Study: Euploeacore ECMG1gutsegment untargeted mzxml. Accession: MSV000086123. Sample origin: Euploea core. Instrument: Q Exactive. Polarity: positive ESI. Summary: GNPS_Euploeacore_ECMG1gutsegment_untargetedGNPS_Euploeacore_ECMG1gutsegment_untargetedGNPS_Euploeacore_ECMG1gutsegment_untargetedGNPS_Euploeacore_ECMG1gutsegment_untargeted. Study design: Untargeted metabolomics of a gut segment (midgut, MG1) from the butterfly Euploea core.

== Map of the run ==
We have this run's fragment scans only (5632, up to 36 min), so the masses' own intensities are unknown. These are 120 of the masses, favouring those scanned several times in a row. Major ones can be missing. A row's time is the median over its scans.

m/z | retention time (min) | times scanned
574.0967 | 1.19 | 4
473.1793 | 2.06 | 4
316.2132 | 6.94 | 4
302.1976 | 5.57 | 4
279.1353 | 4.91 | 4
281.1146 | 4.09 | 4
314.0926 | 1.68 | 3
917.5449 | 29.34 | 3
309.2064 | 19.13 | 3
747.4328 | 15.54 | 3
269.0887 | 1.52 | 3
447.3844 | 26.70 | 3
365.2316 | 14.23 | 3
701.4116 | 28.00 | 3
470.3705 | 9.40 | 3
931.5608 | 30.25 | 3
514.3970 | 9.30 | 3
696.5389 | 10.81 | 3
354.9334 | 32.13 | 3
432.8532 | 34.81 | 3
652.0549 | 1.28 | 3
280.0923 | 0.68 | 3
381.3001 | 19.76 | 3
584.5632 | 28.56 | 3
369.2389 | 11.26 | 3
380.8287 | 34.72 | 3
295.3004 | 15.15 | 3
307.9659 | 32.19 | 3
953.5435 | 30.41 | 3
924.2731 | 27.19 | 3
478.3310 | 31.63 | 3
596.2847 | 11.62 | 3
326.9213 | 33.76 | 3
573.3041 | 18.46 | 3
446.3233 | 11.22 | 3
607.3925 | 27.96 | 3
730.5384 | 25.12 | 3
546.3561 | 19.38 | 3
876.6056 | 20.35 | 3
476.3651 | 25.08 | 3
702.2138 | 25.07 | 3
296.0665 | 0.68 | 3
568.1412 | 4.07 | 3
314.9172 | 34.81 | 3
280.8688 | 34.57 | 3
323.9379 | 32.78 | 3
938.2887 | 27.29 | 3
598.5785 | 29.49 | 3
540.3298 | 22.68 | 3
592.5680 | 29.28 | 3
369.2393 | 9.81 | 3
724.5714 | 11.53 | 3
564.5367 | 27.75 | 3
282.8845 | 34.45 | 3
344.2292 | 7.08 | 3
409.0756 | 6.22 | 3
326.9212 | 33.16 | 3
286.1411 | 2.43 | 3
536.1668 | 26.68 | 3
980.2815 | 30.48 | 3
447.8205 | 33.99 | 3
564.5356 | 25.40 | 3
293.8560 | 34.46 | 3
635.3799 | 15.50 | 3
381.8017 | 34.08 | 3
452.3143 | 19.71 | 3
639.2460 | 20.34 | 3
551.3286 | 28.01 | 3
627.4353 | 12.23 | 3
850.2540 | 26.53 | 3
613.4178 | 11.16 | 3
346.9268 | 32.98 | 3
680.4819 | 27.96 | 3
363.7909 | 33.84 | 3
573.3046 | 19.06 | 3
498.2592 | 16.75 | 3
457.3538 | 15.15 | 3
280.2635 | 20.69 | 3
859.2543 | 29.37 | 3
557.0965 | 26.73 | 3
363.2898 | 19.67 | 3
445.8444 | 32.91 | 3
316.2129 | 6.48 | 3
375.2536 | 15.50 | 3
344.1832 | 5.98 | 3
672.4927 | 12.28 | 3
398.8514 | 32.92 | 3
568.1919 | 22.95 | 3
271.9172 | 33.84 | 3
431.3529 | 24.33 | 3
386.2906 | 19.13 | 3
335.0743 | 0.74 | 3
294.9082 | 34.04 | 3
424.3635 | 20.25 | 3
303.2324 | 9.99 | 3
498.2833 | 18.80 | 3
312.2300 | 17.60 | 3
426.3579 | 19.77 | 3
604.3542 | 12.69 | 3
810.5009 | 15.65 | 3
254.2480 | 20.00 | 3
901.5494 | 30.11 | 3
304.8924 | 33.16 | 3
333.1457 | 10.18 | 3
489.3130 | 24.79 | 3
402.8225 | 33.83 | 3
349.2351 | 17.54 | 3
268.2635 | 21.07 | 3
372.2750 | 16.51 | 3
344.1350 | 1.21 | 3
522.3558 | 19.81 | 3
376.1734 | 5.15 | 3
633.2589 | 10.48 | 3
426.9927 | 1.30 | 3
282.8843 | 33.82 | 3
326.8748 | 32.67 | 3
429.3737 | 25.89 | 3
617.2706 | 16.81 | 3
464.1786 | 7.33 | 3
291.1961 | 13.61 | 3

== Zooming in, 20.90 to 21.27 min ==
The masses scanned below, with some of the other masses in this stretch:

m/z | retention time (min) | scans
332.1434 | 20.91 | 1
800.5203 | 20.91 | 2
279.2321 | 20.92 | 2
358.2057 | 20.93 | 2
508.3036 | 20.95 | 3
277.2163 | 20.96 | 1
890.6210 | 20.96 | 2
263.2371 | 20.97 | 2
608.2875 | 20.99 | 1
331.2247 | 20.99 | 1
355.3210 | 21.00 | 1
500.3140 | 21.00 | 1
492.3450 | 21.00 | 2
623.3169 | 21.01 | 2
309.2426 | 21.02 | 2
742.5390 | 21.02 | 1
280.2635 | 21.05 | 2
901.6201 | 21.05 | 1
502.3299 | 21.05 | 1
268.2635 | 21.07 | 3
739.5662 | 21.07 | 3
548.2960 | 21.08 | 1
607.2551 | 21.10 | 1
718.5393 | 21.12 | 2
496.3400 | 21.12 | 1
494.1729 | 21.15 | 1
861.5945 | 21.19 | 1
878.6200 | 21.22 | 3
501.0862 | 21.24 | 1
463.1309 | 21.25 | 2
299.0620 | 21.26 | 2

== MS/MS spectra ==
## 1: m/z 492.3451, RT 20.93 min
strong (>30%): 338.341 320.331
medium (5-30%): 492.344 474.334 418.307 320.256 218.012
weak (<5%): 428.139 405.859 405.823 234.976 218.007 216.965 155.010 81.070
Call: Likely the lipid LPE O-20:2 (C25H50NO6P, [M+H]+). (p = 0.89).
Assigned peaks:
- 320.331: C22H42N+
- 338.341: C22H44NO+
- 418.307: C22H45NO4P+ (loss of C3H6O2)
- 474.334: C25H49NO5P+ (loss of H2O)
- 492.344: C25H51NO6P+ precursor

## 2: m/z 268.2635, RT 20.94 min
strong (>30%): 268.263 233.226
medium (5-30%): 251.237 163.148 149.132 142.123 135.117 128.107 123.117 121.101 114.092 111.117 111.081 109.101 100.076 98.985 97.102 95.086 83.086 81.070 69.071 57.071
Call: Tentatively the lipid FA 17:1 amide (C17H33NO, [M+H]+). (p = 0.54).
Assigned peaks:
- 57.071: C4H9+
- 69.071: C5H9+
- 81.070: C6H9+
- 83.086: C6H11+
- 95.086: C7H11+
- 97.102: C7H13+
- 100.076: C5H10NO+
- 109.101: C8H13+
- 111.081: C7H11O+
- 111.117: C8H15+
- 114.092: C6H12NO+
- 121.101: C9H13+
- 123.117: C9H15+
- 128.107: C7H14NO+
- 135.117: C10H15+
- 142.123: C8H16NO+
- 233.226: C17H29+ (loss of H2O + NH3)
- 251.237: C17H31O+ (loss of NH3)
- 268.263: C17H34NO+ precursor

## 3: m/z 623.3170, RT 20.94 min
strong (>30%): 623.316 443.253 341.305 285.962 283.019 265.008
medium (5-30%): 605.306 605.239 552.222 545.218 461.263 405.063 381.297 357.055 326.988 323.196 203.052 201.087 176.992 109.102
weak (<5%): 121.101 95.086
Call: Likely the lipid LPI 18:0 (C27H53O12P, [M+Na]+). (p = 0.71).
Assigned peaks:
- 95.086: C7H11+
- 109.102: C8H13+
- 121.101: C9H13+
- 176.992: C3H7NaO5P+
- 203.052: C6H12NaO6+
- 265.008: C6H11NaO8P+
- 283.019: C6H13NaO9P+
- 341.305: C21H41O3+
- 357.055: C9H19NaO11P+
- 381.297: C21H42NaO4+
- 443.253: C21H41NaO6P+
- 461.263: C21H43NaO7P+
- 605.306: C27H51NaO11P+ (loss of H2O)
- 623.316: C27H53NaO12P+ precursor

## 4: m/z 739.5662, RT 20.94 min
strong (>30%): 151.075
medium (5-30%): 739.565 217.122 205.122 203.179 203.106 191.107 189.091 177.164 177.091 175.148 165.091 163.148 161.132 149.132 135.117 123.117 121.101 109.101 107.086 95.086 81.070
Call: By mass alone: 163.148 C12H19+, 161.132 C12H17+, 149.132 C11H17+, 135.117 C10H15+, 123.117 C9H15+, 121.101 C9H13+, 109.101 C8H13+, 107.086 C8H11+, 95.086 C7H11+, 81.070 C6H9+. Candidate ion formulas, none certain: C50H75O4+ 0.47.

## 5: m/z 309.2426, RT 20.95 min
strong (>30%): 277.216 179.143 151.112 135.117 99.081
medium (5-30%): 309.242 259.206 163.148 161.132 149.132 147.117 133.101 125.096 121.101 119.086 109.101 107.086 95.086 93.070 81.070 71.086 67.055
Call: Tentatively the lipid FA 18:3;O methyl ester (C19H32O3, [M+H]+). (p = 0.63).
Assigned peaks:
- 67.055: C5H7+
- 71.086: C5H11+
- 81.070: C6H9+
- 93.070: C7H9+
- 95.086: C7H11+
- 99.081: C6H11O+
- 107.086: C8H11+
- 109.101: C8H13+
- 119.086: C9H11+
- 121.101: C9H13+
- 125.096: C8H13O+
- 133.101: C10H13+
- 135.117: C10H15+
- 147.117: C11H15+
- 149.132: C11H17+
- 151.112: C10H15O+
- 161.132: C12H17+
- 163.148: C12H19+
- 179.143: C12H19O+
- 259.206: C18H27O+
- 277.216: C18H29O2+ (loss of CH4O)
- 309.242: C19H33O3+ precursor

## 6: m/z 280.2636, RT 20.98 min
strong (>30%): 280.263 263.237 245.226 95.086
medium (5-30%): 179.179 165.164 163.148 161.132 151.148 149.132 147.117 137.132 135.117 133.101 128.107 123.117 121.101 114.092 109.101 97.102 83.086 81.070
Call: Likely the lipid FA 18:2 amide (C18H33NO, [M+H]+). (p = 0.72).
Assigned peaks:
- 81.070: C6H9+
- 83.086: C6H11+
- 95.086: C7H11+
- 97.102: C7H13+
- 109.101: C8H13+
- 114.092: C6H12NO+
- 121.101: C9H13+
- 123.117: C9H15+
- 128.107: C7H14NO+
- 133.101: C10H13+
- 135.117: C10H15+
- 137.132: C10H17+
- 147.117: C11H15+
- 149.132: C11H17+
- 151.148: C11H19+
- 163.148: C12H19+
- 165.164: C12H21+
- 179.179: C13H23+
- 245.226: C18H29+ (loss of H2O + NH3)
- 263.237: C18H31O+ (loss of NH3)
- 280.263: C18H34NO+ precursor

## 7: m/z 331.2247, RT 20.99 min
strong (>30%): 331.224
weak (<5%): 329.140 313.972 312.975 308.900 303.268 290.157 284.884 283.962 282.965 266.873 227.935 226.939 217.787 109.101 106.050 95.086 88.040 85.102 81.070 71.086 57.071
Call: Comes out with scan 5, and the two masses fit one molecule, C19H32O3, as [M+H]+ there and [M+Na]+ here. The ion is then C19H32NaO3+.

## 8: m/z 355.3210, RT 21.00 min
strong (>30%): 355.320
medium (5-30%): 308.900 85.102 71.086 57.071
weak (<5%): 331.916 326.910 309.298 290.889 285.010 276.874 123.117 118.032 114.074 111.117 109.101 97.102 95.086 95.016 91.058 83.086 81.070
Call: The ion is C22H43O3+. (p = 1.00). Class: Glycerolipids.
Assigned peaks:
- 57.071: C4H9+
- 71.086: C5H11+
- 81.070: C6H9+
- 83.086: C6H11+
- 85.102: C6H13+
- 95.086: C7H11+
- 97.102: C7H13+
- 109.101: C8H13+
- 111.117: C8H15+
- 123.117: C9H15+
- 355.320: C22H43O3+ precursor

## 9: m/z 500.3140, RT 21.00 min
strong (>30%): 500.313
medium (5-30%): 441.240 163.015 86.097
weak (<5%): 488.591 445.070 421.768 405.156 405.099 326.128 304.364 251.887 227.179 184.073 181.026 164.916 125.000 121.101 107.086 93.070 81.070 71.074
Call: Tentatively the lipid LPC 18:3 (C26H48NO7P, [M+H-H2O]+). (p = 0.65).
Assigned peaks:
- 86.097: C5H12N+
- 125.000: C2H6O4P+
- 163.015: C5H8O4P+
- 181.026: C5H10O5P+
- 184.073: C5H15NO4P+
- 441.240: C23H38O6P+ (loss of C3H9N)
- 500.313: C26H47NO6P+ precursor

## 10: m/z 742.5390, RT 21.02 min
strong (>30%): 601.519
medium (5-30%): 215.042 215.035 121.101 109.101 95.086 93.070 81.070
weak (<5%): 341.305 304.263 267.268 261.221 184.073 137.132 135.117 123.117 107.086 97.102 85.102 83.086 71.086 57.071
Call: Level 3: PE 36:3 | C41H76NO8P | [M+H]+.
Assigned peaks:
- 71.086: C5H11+
- 81.070: C6H9+
- 93.070: C7H9+
- 95.086: C7H11+
- 97.102: C7H13+
- 109.101: C8H13+
- 121.101: C9H13+
- 215.035: C12H7O4+
- 267.268: C18H35O+
- 304.263: C20H34NO+
- 601.519: C39H69O4+

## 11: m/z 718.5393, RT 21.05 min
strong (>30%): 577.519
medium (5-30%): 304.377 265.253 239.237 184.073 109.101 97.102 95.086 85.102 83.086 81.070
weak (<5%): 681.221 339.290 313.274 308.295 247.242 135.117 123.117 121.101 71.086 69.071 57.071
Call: The ion is C39H77NO8P+. (p = 1.00). Class: Glycerophospholipids.
Assigned peaks:
- 71.086: C5H11+
- 81.070: C6H9+
- 83.086: C6H11+
- 85.102: C6H13+
- 95.086: C7H11+
- 97.102: C7H13+
- 109.101: C8H13+
- 121.101: C9H13+
- 184.073: C5H15NO4P+
- 239.237: C16H31O+
- 265.253: C18H33O+
- 577.519: C37H69O4+

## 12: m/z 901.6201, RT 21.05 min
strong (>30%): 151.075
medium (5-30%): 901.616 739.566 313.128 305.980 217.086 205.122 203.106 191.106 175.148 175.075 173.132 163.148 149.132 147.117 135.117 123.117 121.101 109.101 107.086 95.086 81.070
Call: By mass alone: 173.132 C13H17+, 163.148 C12H19+, 149.132 C11H17+, 147.117 C11H15+, 135.117 C10H15+, 123.117 C9H15+, 121.101 C9H13+, 109.101 C8H13+, 107.086 C8H11+, 95.086 C7H11+, 81.070 C6H9+.

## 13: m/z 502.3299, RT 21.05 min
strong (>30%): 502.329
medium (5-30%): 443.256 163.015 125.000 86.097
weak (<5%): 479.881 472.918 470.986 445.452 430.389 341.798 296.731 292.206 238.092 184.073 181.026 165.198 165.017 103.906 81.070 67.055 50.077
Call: Tentative composition C26H49NO6P+. (p = 0.82). Class: Glycerophospholipids.
Assigned peaks:
- 67.055: C5H7+
- 81.070: C6H9+
- 86.097: C5H12N+
- 125.000: C2H6O4P+
- 163.015: C5H8O4P+
- 181.026: C5H10O5P+
- 184.073: C5H15NO4P+
- 443.256: C23H40O6P+ (loss of C3H9N)
- 502.329: C26H49NO6P+ precursor

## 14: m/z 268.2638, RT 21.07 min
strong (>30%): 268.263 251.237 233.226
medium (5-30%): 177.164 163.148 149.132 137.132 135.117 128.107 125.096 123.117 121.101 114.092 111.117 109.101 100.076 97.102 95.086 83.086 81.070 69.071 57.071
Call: Tentatively the lipid FA 17:1 amide (C17H33NO, [M+H]+). (p = 0.59).
Assigned peaks:
- 57.071: C4H9+
- 69.071: C5H9+
- 81.070: C6H9+
- 83.086: C6H11+
- 95.086: C7H11+
- 97.102: C7H13+
- 100.076: C5H10NO+
- 109.101: C8H13+
- 111.117: C8H15+
- 114.092: C6H12NO+
- 121.101: C9H13+
- 123.117: C9H15+
- 125.096: C8H13O+
- 128.107: C7H14NO+
- 135.117: C10H15+
- 137.132: C10H17+
- 233.226: C17H29+ (loss of H2O + NH3)
- 251.237: C17H31O+ (loss of NH3)
- 268.263: C17H34NO+ precursor

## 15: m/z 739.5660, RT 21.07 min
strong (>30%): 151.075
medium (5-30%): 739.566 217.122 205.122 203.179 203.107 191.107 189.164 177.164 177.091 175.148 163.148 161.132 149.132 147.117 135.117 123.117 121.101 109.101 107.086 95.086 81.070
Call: By mass alone: 163.148 C12H19+, 161.132 C12H17+, 149.132 C11H17+, 147.117 C11H15+, 135.117 C10H15+, 123.117 C9H15+, 121.101 C9H13+, 109.101 C8H13+, 107.086 C8H11+, 95.086 C7H11+, 81.070 C6H9+. Candidate ion formulas, none certain: C50H75O4+ 0.48.

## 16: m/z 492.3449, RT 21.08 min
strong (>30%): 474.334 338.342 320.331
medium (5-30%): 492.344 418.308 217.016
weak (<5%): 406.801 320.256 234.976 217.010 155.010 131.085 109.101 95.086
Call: Likely the lipid LPE O-20:2 (C25H50NO6P, [M+H]+). (p = 0.90).
Assigned peaks:
- 320.331: C22H42N+
- 338.342: C22H44NO+
- 418.308: C22H45NO4P+ (loss of C3H6O2)
- 474.334: C25H49NO5P+ (loss of H2O)
- 492.344: C25H51NO6P+ precursor

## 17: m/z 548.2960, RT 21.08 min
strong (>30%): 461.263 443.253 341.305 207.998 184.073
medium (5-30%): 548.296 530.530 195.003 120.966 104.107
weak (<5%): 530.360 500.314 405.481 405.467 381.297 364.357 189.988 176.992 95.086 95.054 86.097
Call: Likely the lipid LPS 18:0 (C24H48NO9P, [M+Na]+). (p = 0.89).
Assigned peaks:
- 104.107: C5H14NO+
- 195.003: C3H9NaO6P+
- 207.998: C3H8NNaO6P+
- 341.305: C21H41O3+
- 381.297: C21H42NaO4+
- 443.253: C21H41NaO6P+
- 461.263: C21H43NaO7P+ (loss of C3H5NO2)
- 548.296: C24H48NNaO9P+ precursor

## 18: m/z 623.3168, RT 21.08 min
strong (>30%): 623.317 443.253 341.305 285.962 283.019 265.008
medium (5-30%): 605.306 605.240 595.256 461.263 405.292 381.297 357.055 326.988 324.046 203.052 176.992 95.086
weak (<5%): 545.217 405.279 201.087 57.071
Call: Likely the lipid LPI 18:0 (C27H53O12P, [M+Na]+). (p = 0.71).
Assigned peaks:
- 57.071: C4H9+
- 95.086: C7H11+
- 176.992: C3H7NaO5P+
- 203.052: C6H12NaO6+
- 265.008: C6H11NaO8P+
- 283.019: C6H13NaO9P+
- 341.305: C21H41O3+
- 357.055: C9H19NaO11P+
- 381.297: C21H42NaO4+
- 443.253: C21H41NaO6P+
- 461.263: C21H43NaO7P+
- 605.306: C27H51NaO11P+ (loss of H2O)
- 623.317: C27H53NaO12P+ precursor

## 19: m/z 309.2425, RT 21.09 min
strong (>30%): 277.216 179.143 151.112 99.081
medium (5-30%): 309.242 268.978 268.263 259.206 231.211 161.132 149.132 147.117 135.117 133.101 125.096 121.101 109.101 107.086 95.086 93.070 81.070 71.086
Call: Likely the lipid FA 18:3;O methyl ester (C19H32O3, [M+H]+). (p = 0.73).
Assigned peaks:
- 71.086: C5H11+
- 81.070: C6H9+
- 93.070: C7H9+
- 95.086: C7H11+
- 99.081: C6H11O+
- 107.086: C8H11+
- 109.101: C8H13+
- 121.101: C9H13+
- 125.096: C8H13O+
- 133.101: C10H13+
- 135.117: C10H15+
- 147.117: C11H15+
- 149.132: C11H17+
- 151.112: C10H15O+
- 161.132: C12H17+
- 179.143: C12H19O+
- 231.211: C17H27+ (loss of C2H6O3)
- 259.206: C18H27O+
- 277.216: C18H29O2+ (loss of CH4O)
- 309.242: C19H33O3+ precursor

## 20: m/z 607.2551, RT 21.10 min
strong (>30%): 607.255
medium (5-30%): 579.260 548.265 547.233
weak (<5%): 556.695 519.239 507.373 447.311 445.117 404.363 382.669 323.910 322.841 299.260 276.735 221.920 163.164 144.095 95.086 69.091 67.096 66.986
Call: Tentative composition C35H35N4O6+. The call may need more than this one scan. (p = 0.61).
Assigned peaks:
- 95.086: C7H11+
- 519.239: C32H31N4O3+ (loss of C3H4O3)
- 547.233: C33H31N4O4+ (loss of C2H4O2)
- 579.260: C34H35N4O5+ (loss of CO)
- 607.255: C35H35N4O6+ precursor

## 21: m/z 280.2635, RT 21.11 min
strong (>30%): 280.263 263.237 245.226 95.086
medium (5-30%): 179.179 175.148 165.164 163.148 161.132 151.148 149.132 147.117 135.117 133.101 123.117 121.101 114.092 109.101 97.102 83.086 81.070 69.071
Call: Likely the lipid FA 18:2 amide (C18H33NO, [M+H]+). (p = 0.72).
Assigned peaks:
- 69.071: C5H9+
- 81.070: C6H9+
- 83.086: C6H11+
- 95.086: C7H11+
- 97.102: C7H13+
- 109.101: C8H13+
- 114.092: C6H12NO+
- 121.101: C9H13+
- 123.117: C9H15+
- 133.101: C10H13+
- 135.117: C10H15+
- 147.117: C11H15+
- 149.132: C11H17+
- 151.148: C11H19+
- 163.148: C12H19+
- 165.164: C12H21+
- 179.179: C13H23+
- 245.226: C18H29+ (loss of H2O + NH3)
- 263.237: C18H31O+ (loss of NH3)
- 280.263: C18H34NO+ precursor

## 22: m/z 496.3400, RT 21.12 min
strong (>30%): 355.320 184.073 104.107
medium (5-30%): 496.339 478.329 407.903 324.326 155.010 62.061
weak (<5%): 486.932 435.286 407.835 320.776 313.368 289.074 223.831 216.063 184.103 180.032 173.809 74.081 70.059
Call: The ion is C24H51NO7P+. (p = 1.00). Class: Glycerophospholipids.
Assigned peaks:
- 62.061: C2H8NO+
- 104.107: C5H14NO+
- 155.010: C3H8O5P+
- 184.073: C5H15NO4P+
- 324.326: C21H42NO+
- 355.320: C22H43O3+
- 478.329: C24H49NO6P+ (loss of H2O)
- 496.339: C24H51NO7P+ precursor

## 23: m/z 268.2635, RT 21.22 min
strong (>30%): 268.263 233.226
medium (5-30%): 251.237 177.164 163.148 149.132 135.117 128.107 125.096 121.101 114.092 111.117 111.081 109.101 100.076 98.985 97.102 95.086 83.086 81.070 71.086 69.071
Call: Tentatively the lipid FA 17:1 amide (C17H33NO, [M+H]+). (p = 0.50).
Assigned peaks:
- 69.071: C5H9+
- 71.086: C5H11+
- 81.070: C6H9+
- 83.086: C6H11+
- 95.086: C7H11+
- 97.102: C7H13+
- 100.076: C5H10NO+
- 109.101: C8H13+
- 111.081: C7H11O+
- 111.117: C8H15+
- 114.092: C6H12NO+
- 121.101: C9H13+
- 125.096: C8H13O+
- 128.107: C7H14NO+
- 135.117: C10H15+
- 233.226: C17H29+ (loss of H2O + NH3)
- 251.237: C17H31O+ (loss of NH3)
- 268.263: C17H34NO+ precursor

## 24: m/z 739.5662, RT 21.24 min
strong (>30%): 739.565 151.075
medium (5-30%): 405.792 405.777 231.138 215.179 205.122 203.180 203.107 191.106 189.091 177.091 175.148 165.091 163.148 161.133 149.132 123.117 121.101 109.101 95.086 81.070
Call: By mass alone: 163.148 C12H19+, 161.133 C12H17+, 149.132 C11H17+, 123.117 C9H15+, 121.101 C9H13+, 109.101 C8H13+, 95.086 C7H11+, 81.070 C6H9+. Candidate ion formulas, none certain: C50H75O4+ 0.40.

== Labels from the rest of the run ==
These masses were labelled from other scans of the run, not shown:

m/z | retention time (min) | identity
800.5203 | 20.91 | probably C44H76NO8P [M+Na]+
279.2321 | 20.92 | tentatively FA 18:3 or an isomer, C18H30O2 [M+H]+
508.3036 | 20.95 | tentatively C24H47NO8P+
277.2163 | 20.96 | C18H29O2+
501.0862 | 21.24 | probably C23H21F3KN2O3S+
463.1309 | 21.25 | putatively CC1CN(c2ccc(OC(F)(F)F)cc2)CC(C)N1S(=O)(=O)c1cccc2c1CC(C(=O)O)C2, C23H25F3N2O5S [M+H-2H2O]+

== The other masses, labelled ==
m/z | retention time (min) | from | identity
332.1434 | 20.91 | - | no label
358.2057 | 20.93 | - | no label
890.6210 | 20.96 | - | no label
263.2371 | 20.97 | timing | probably [M+H-NH3]+ of the molecule that gives 280.2635 (likely FA 18:2 amide)
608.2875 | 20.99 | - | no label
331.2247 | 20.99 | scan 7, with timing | probably [M+Na]+ of the molecule that gives 309.2426 (likely FA 18:3;O methyl ester)
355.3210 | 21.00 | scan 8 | C22H43O3+
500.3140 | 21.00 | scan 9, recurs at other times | tentatively LPC 18:3, C26H48NO7P [M+H-H2O]+ (perhaps background, or a peak's tail)
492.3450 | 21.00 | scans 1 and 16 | likely LPE O-20:2, C25H50NO6P [M+H]+
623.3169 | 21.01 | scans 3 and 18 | likely LPI 18:0, C27H53O12P [M+Na]+
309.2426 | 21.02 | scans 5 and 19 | likely FA 18:3;O methyl ester, C19H32O3 [M+H]+
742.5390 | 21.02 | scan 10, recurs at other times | PE 36:3, C41H76NO8P [M+H]+ (perhaps background, or a peak's tail)
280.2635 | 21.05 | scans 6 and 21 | likely FA 18:2 amide, C18H33NO [M+H]+
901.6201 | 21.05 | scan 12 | no label
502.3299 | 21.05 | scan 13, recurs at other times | tentatively C26H49NO6P+ (perhaps background, or a peak's tail)
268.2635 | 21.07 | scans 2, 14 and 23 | tentatively FA 17:1 amide, C17H33NO [M+H]+, usually a lab contaminant
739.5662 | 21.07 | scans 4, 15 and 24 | no label
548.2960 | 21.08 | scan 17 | likely LPS 18:0, C24H48NO9P [M+Na]+
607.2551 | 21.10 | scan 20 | tentatively C35H35N4O6+
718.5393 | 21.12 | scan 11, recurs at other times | C39H77NO8P+ (perhaps background, or a peak's tail)
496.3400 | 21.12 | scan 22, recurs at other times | C24H51NO7P+ (perhaps background, or a peak's tail)
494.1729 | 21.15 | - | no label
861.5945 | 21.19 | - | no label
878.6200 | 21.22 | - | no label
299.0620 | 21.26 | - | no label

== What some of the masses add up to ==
- At 21.02 min, 2 masses probably come from one molecule, likely FA 18:3;O methyl ester (C19H32O3): 309.2426 [M+H]+ and 331.2247 [M+Na]+.
- At 21.05 min, 2 masses probably come from one molecule, likely FA 18:2 amide (C18H33NO): 280.2635 [M+H]+ and 263.2371 [M+H-NH3]+.